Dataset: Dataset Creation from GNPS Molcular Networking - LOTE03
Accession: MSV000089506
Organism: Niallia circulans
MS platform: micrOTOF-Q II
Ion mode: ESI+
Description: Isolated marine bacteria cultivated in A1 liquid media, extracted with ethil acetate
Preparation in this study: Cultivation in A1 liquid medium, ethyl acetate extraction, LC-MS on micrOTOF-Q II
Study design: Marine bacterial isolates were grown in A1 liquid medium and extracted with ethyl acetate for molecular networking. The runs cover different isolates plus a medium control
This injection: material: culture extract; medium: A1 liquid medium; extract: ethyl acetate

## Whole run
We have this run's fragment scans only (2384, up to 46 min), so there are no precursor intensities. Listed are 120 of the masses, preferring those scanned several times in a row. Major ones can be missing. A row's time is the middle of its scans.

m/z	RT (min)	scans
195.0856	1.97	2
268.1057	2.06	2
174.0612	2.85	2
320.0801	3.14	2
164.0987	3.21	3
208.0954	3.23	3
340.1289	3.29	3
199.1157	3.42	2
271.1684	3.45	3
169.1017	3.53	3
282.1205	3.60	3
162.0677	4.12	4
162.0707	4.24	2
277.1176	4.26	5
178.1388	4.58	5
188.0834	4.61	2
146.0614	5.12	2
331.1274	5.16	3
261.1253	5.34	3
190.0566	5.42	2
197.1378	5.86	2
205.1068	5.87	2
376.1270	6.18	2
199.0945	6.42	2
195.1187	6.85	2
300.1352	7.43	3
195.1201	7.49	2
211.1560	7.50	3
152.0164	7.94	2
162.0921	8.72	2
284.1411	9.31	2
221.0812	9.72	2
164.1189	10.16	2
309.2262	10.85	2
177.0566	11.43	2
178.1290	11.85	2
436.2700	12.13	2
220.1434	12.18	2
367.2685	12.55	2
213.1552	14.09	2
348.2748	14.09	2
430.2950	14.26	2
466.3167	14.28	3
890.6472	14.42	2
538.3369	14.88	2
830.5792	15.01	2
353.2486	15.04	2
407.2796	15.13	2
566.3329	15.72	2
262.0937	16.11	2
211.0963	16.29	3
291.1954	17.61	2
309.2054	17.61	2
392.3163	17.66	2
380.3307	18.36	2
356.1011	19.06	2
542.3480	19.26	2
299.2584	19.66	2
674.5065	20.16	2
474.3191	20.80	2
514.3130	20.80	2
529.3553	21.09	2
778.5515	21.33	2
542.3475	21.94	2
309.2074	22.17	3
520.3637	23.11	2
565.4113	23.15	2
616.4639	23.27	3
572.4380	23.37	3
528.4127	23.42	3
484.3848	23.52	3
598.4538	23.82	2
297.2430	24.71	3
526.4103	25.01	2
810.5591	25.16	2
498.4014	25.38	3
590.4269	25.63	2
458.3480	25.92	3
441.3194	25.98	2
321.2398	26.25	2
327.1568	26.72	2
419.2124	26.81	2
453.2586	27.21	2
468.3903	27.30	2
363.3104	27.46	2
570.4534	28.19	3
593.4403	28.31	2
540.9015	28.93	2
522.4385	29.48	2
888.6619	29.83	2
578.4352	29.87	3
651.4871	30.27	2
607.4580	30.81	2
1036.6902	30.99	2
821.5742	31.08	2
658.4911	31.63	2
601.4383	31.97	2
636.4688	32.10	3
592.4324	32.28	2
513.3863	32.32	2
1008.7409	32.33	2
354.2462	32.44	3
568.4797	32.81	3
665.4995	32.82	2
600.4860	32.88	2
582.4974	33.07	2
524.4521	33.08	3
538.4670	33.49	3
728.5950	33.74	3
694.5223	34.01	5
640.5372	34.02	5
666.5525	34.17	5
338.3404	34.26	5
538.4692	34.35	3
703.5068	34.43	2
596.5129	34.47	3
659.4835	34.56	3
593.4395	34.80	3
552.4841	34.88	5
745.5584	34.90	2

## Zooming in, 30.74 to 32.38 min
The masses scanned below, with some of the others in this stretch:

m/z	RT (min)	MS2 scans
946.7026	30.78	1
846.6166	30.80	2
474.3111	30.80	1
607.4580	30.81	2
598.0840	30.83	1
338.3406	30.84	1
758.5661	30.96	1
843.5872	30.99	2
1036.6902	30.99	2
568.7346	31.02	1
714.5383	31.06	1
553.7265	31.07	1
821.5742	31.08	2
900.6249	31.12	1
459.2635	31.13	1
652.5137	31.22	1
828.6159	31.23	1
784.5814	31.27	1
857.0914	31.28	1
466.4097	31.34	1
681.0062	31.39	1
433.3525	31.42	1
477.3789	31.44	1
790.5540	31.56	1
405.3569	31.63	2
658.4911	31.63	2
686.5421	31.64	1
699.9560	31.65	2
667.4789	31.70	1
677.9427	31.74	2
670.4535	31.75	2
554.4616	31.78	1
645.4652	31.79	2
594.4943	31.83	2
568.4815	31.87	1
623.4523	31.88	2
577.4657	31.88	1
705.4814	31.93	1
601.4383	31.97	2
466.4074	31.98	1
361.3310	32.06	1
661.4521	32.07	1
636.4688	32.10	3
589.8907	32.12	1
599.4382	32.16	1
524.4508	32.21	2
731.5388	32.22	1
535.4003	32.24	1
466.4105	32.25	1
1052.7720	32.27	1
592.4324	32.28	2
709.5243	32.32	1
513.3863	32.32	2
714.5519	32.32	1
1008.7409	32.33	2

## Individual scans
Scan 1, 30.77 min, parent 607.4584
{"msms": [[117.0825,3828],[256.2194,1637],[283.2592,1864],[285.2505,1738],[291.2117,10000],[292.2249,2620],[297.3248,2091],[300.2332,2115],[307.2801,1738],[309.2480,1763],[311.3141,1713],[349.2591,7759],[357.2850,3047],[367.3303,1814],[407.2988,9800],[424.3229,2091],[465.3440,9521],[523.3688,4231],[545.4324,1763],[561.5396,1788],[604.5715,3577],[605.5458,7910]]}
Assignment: Reads as siloxane background ion. A better scan would help confirm this. (p = 0.90)

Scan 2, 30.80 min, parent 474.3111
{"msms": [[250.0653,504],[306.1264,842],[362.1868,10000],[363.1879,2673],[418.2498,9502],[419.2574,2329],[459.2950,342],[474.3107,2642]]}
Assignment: Best ion formula, uncertain: C28H45NO3P+. (p = 0.53).
Peak assignments:
- 306.1264: C16H21NO3P+
- 362.1868: C20H29NO3P+
- 418.2498: C24H37NO3P+ loss of C4H8
- 419.2574: C24H38NO3P+•
- 474.3107: precursor
Structure candidates for C28H44NO3P [M+H]+, most likely first:
- 13% CC(C)(C)c1ccc(OP(N)(=O)Oc2ccc(C(C)(C)C)cc2C(C)(C)C)c(C(C)(C)C)c1 (in silico)
- 87% not listed

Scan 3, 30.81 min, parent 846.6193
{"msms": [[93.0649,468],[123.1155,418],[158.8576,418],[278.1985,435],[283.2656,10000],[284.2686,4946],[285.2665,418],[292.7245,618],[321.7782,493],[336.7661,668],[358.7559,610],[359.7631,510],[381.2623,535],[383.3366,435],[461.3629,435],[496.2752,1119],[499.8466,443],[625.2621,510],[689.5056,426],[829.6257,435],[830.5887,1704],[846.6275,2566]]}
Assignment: Best ion formula, uncertain: C46H89NO10P+.
Peak assignments:
- 278.1985: C13H28NO5+
- 283.2656: C18H35O2+
- 381.2623: C22H37O5+
- 461.3629: C29H49O4+
- 830.5887: C45H85NO10P+ loss of CH4
- 846.6275: precursor

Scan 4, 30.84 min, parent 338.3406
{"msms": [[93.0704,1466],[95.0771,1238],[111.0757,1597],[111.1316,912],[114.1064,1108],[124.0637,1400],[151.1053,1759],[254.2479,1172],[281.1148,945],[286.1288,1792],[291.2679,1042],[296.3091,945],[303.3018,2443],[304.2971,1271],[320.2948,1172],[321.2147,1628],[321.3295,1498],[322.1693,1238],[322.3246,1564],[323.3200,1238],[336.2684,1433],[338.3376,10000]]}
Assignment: By mass alone: 93.0704 C7H9+. No confident formula. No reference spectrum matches.

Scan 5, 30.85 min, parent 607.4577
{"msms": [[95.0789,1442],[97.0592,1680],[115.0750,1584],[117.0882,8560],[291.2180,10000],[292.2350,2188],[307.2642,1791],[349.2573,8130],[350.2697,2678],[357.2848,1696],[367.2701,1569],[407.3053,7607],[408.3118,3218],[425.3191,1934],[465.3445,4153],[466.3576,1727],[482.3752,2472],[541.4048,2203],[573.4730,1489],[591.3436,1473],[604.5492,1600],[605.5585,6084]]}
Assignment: Reads as siloxane background ion. A better scan would help confirm this. (p = 0.92)

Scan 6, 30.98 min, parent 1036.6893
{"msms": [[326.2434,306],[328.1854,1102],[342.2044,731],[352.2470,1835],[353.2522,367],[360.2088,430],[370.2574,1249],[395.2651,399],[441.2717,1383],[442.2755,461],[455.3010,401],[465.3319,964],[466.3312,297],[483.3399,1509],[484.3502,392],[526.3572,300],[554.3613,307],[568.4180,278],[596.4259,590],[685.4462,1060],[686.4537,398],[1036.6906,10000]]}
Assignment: Tentatively Pumilacidin B, CC(C)CCCCCCCCCC1CC(=O)NC(CCC(=O)O)C(=O)NC(CC(C)C)C(=O)NC(CC(C)C)C(=O)NC(CC(C)C)C(=O)NC(CC(=O)O)C(=O)NC(CC(C)C)C(=O)NC(C(C)C)C(=O)O1 or a related isomer (C53H93N7O13, [M+H]+). (p = 0.51).
Peak assignments:
- 326.2434: C17H32N3O3+
- 1036.6906: precursor

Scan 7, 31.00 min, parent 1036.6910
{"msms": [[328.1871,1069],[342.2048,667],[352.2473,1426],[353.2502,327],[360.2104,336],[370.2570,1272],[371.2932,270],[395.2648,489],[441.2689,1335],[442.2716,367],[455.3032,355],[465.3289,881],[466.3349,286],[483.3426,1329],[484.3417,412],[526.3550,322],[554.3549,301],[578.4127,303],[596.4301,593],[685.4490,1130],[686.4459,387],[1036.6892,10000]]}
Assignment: Tentatively Pumilacidin B, CC(C)CCCCCCCCCC1CC(=O)NC(CCC(=O)O)C(=O)NC(CC(C)C)C(=O)NC(CC(C)C)C(=O)NC(CC(C)C)C(=O)NC(CC(=O)O)C(=O)NC(CC(C)C)C(=O)NC(C(C)C)C(=O)O1 or a related isomer (C53H93N7O13, [M+H]+). (p = 0.51).
Peak assignments:
- 360.2104: C11H30N5O8+
- 578.4127: C27H56N5O8+
- 1036.6892: precursor

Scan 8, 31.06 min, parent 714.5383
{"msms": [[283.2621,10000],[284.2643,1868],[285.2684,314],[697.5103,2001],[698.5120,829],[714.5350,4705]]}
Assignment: Likely CCCCCCCCCCCCCCCC(=O)OCCOCCOCCOCCOCCOCCOCCOCCOCCOCCO or a close isomer (C36H72O12, [M+NH4]+). (p = 0.71). Class: Fatty Acyls.
Peak assignments:
- 283.2621: C18H35O2+
- 697.5103: C36H73O12+ loss of NH3
- 714.5350: precursor

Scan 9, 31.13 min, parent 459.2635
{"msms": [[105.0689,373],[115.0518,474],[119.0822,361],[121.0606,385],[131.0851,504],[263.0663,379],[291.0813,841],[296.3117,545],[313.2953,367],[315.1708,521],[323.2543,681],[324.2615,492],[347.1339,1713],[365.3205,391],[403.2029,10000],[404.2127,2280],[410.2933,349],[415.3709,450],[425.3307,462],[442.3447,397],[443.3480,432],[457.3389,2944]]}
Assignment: Precursor loses C4H8 to 403.2029. By mass alone: 131.0851 C10H11+. No confident formula. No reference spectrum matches.

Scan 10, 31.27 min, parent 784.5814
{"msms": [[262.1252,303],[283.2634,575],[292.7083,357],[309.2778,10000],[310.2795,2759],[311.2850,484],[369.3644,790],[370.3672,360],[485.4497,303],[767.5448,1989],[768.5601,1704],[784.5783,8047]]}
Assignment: Likely formula C40H78O13 ([M+NH4]+, ion C40H82NO13+). (p = 0.77).
Peak assignments:
- 283.2634: C18H35O2+
- 309.2778: C20H37O2+
- 784.5783: precursor
Structure candidates for C40H78O13 [M+NH4]+, most likely first:
- 20% CCCCCCCCC=CCCCCCCCC(=O)OCCOCCOCCOCCOCCOCCOCCOCCOCCOCCOCCO (in silico)
- 80% not listed

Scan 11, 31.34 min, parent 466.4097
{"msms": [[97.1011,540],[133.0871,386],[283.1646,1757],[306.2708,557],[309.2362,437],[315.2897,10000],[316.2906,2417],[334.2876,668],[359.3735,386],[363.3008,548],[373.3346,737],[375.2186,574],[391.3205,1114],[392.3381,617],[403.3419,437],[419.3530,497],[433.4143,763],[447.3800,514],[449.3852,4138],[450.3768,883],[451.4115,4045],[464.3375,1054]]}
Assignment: Precursor loses NH3 to 449.3852. By mass alone: 97.1011 C7H13+. No confident formula. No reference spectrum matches.

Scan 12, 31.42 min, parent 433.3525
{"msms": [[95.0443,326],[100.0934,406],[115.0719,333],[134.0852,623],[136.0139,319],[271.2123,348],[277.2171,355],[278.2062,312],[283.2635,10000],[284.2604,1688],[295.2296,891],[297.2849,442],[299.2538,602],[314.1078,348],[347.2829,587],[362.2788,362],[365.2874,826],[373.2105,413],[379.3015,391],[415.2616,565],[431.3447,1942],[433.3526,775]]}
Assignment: Best ion formula, uncertain: C24H49O6+. (p = 0.65).
Peak assignments:
- 283.2635: C18H35O2+
- 433.3526: precursor
Structure candidates for C24H48O6 [M+H]+, most likely first:
- 20% 2-[2-[2-(2-hydroxyethoxy)ethoxy]ethoxy]ethyl hexadecanoate, CCCCCCCCCCCCCCCC(=O)OCCOCCOCCOCCO
- 80% not listed

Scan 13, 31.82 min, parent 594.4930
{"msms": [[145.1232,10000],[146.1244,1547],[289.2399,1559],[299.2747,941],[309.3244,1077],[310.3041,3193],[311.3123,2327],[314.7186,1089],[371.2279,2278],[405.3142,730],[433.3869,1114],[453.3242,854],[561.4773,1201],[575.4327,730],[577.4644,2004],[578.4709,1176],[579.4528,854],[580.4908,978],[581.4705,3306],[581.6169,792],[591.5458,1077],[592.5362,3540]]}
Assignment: Best ion formula, uncertain: C32H68NO8+.

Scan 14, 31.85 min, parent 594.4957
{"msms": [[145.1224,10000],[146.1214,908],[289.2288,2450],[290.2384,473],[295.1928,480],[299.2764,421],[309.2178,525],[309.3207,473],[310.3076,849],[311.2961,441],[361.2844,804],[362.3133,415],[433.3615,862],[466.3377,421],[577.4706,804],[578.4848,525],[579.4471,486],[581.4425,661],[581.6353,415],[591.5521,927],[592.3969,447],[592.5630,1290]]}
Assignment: Likely formula C32H64O8 ([M+NH4]+, ion C32H68NO8+). A better scan would help confirm this. (p = 0.85).
Peak assignments:
- 145.1224: C8H17O2+
- 311.2961: C20H39O2+
- 466.3377: C23H48NO8+
- 577.4706: C32H65O8+ loss of NH3
Structure candidates for C32H64O8 [M+NH4]+, most likely first:
- 34% 1,6,11,16,21,26,31,36-octaoxacyclotetracontane, C1CCOCCCCOCCCCOCCCCOCCCCOCCCCOCCCCOCCCCOC1
- 66% not listed

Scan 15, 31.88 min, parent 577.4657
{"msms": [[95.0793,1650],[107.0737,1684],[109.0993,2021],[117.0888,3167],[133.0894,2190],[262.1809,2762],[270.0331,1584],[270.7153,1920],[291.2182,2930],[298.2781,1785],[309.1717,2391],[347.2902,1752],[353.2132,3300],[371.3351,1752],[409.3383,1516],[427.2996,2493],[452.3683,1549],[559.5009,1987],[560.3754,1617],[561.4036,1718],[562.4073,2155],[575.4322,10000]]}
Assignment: Elutes with scan 14, and together they fit one molecule, C32H64O8, as [M+NH4]+ there and [M+H]+ here. So this ion is probably C32H65O8+.

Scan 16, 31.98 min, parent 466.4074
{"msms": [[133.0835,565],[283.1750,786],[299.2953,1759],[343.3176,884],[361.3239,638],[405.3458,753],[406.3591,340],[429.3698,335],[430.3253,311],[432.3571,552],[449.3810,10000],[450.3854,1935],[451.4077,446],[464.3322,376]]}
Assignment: Likely formula C25H52O6 ([M+NH4]+, ion C25H56NO6+). A better scan would help confirm this. (p = 0.71).
Peak assignments:
- 449.3810: C25H53O6+ loss of NH3
Structure candidates for C25H52O6 [M+NH4]+, most likely first:
- 41% CCCCCCCCCCCCCCCOCCOCCOCCOCCOCCO
- 59% not listed

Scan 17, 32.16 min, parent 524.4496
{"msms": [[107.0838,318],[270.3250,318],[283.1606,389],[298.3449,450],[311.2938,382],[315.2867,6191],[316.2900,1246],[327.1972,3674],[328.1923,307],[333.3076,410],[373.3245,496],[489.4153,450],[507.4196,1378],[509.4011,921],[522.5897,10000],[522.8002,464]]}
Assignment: Best ion formula, uncertain: C28H62NO7+. Much of the strong signal is not assigned to this ion.

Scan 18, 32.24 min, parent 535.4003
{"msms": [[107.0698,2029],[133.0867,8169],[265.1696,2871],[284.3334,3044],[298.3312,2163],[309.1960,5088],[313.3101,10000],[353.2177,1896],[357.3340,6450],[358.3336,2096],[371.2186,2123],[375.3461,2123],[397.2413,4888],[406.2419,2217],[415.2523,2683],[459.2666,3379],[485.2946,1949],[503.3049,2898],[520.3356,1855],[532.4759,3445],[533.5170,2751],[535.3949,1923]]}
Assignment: Best ion formula, uncertain: C32H55O6+. Much of the strong signal is not assigned to this ion.

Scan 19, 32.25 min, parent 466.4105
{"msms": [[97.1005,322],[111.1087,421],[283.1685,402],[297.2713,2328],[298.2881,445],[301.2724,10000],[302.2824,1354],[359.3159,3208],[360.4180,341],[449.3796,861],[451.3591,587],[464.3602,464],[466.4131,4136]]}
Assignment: Best ion formula, uncertain: C25H56NO6+. A better scan would help confirm this. Much of the strong signal is not assigned to this ion.

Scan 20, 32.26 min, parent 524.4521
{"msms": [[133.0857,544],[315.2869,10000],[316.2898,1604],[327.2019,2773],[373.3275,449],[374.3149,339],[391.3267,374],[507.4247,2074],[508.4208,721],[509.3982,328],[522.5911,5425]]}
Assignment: Best ion formula, uncertain: C28H62NO7+. Much of the strong signal is not assigned to this ion.

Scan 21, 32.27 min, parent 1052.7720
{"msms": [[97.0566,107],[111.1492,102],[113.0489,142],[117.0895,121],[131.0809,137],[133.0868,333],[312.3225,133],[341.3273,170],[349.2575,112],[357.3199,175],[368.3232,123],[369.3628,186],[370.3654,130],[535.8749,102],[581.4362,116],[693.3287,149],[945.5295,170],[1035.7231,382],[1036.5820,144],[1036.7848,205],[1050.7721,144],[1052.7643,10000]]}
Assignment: By mass alone: 133.0868 C6H13O3+, 131.0809 C5H11N2O2+. No confident formula. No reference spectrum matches.

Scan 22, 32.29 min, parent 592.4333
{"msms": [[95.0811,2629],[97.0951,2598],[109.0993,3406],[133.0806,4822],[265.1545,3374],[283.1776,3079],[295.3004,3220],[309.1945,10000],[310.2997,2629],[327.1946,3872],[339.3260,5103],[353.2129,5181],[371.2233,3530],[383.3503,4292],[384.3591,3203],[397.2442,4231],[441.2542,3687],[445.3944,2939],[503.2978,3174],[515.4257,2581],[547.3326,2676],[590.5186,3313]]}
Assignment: Best ion formula, uncertain: C31H63NO7P+.

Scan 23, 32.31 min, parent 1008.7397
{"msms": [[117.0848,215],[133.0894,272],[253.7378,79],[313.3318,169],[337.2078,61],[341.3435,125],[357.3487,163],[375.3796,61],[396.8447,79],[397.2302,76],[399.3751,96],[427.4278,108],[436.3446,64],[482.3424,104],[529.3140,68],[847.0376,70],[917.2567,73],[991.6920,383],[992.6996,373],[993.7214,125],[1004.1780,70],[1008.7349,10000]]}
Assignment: Best ion formula, uncertain: C50H106NO18+. A better scan would help confirm this.

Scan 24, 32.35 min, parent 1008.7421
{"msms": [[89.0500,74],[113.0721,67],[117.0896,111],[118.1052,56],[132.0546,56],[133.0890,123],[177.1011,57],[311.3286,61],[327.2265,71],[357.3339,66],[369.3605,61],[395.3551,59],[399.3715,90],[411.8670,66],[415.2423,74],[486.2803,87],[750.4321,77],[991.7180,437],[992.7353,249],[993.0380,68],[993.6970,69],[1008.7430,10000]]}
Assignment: Best ion formula, uncertain: C50H106NO18+. A better scan would help confirm this.

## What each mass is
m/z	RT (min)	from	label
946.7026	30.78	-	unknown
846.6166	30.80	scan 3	tentatively C46H89NO10P+
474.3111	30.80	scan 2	tentatively C28H45NO3P+
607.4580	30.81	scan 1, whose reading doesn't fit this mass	unknown
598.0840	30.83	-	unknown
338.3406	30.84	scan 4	unknown
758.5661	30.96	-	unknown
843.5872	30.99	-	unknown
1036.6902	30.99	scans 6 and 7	tentatively Pumilacidin B or an isomer, C53H93N7O13 [M+H]+
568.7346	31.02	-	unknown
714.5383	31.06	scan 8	likely CCCCCCCCCCCCCCCC(=O)OCCOCCOCCOCCOCCOCCOCCOCCOCCOCCO or an isomer, C36H72O12 [M+NH4]+, usually a lab contaminant
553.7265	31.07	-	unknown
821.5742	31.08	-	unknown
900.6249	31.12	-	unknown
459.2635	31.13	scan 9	unknown
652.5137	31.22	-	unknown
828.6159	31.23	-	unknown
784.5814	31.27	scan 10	probably C40H78O13 [M+NH4]+
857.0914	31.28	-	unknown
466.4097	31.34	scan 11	unknown
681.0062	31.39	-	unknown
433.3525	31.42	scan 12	tentatively C24H49O6+
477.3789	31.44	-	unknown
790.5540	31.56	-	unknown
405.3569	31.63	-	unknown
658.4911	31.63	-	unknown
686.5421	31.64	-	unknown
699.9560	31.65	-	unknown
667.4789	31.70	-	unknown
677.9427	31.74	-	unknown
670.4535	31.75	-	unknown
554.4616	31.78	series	probably an ethoxylated polymer, one of a series with steps of C2H4O
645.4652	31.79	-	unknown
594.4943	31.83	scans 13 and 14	probably C32H64O8 [M+NH4]+, in a PEG-type series, so probably a contaminant
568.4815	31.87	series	probably an ethoxylated polymer, one of a series with steps of C2H4O
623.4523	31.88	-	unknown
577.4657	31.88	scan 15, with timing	probably [M+H]+ of the molecule that gives 594.4943 (C32H64O8), in a PEG-type series, so probably a contaminant
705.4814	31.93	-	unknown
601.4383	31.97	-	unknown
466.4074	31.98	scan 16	probably C25H52O6 [M+NH4]+, in a PEG-type series, so probably a contaminant
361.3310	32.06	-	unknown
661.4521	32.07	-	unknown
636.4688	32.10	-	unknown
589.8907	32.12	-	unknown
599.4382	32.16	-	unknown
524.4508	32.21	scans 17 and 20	tentatively C28H62NO7+ (the spectrum may be mixed), in a PEG-type series, so probably a contaminant
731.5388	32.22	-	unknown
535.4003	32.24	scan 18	tentatively C32H55O6+ (the spectrum may be mixed)
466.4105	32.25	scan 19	tentatively C25H56NO6+ (the spectrum may be mixed), in a PEG-type series, so probably a contaminant
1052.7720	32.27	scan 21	unknown
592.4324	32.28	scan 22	tentatively C31H63NO7P+
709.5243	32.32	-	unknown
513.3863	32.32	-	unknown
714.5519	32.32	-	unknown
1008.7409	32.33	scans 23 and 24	tentatively C50H106NO18+

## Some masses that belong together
- At 31.83 min, 2 masses probably come from one molecule, C32H64O8, in a PEG-type series, so probably a contaminant: 594.4943 [M+NH4]+ and 577.4657 [M+H]+.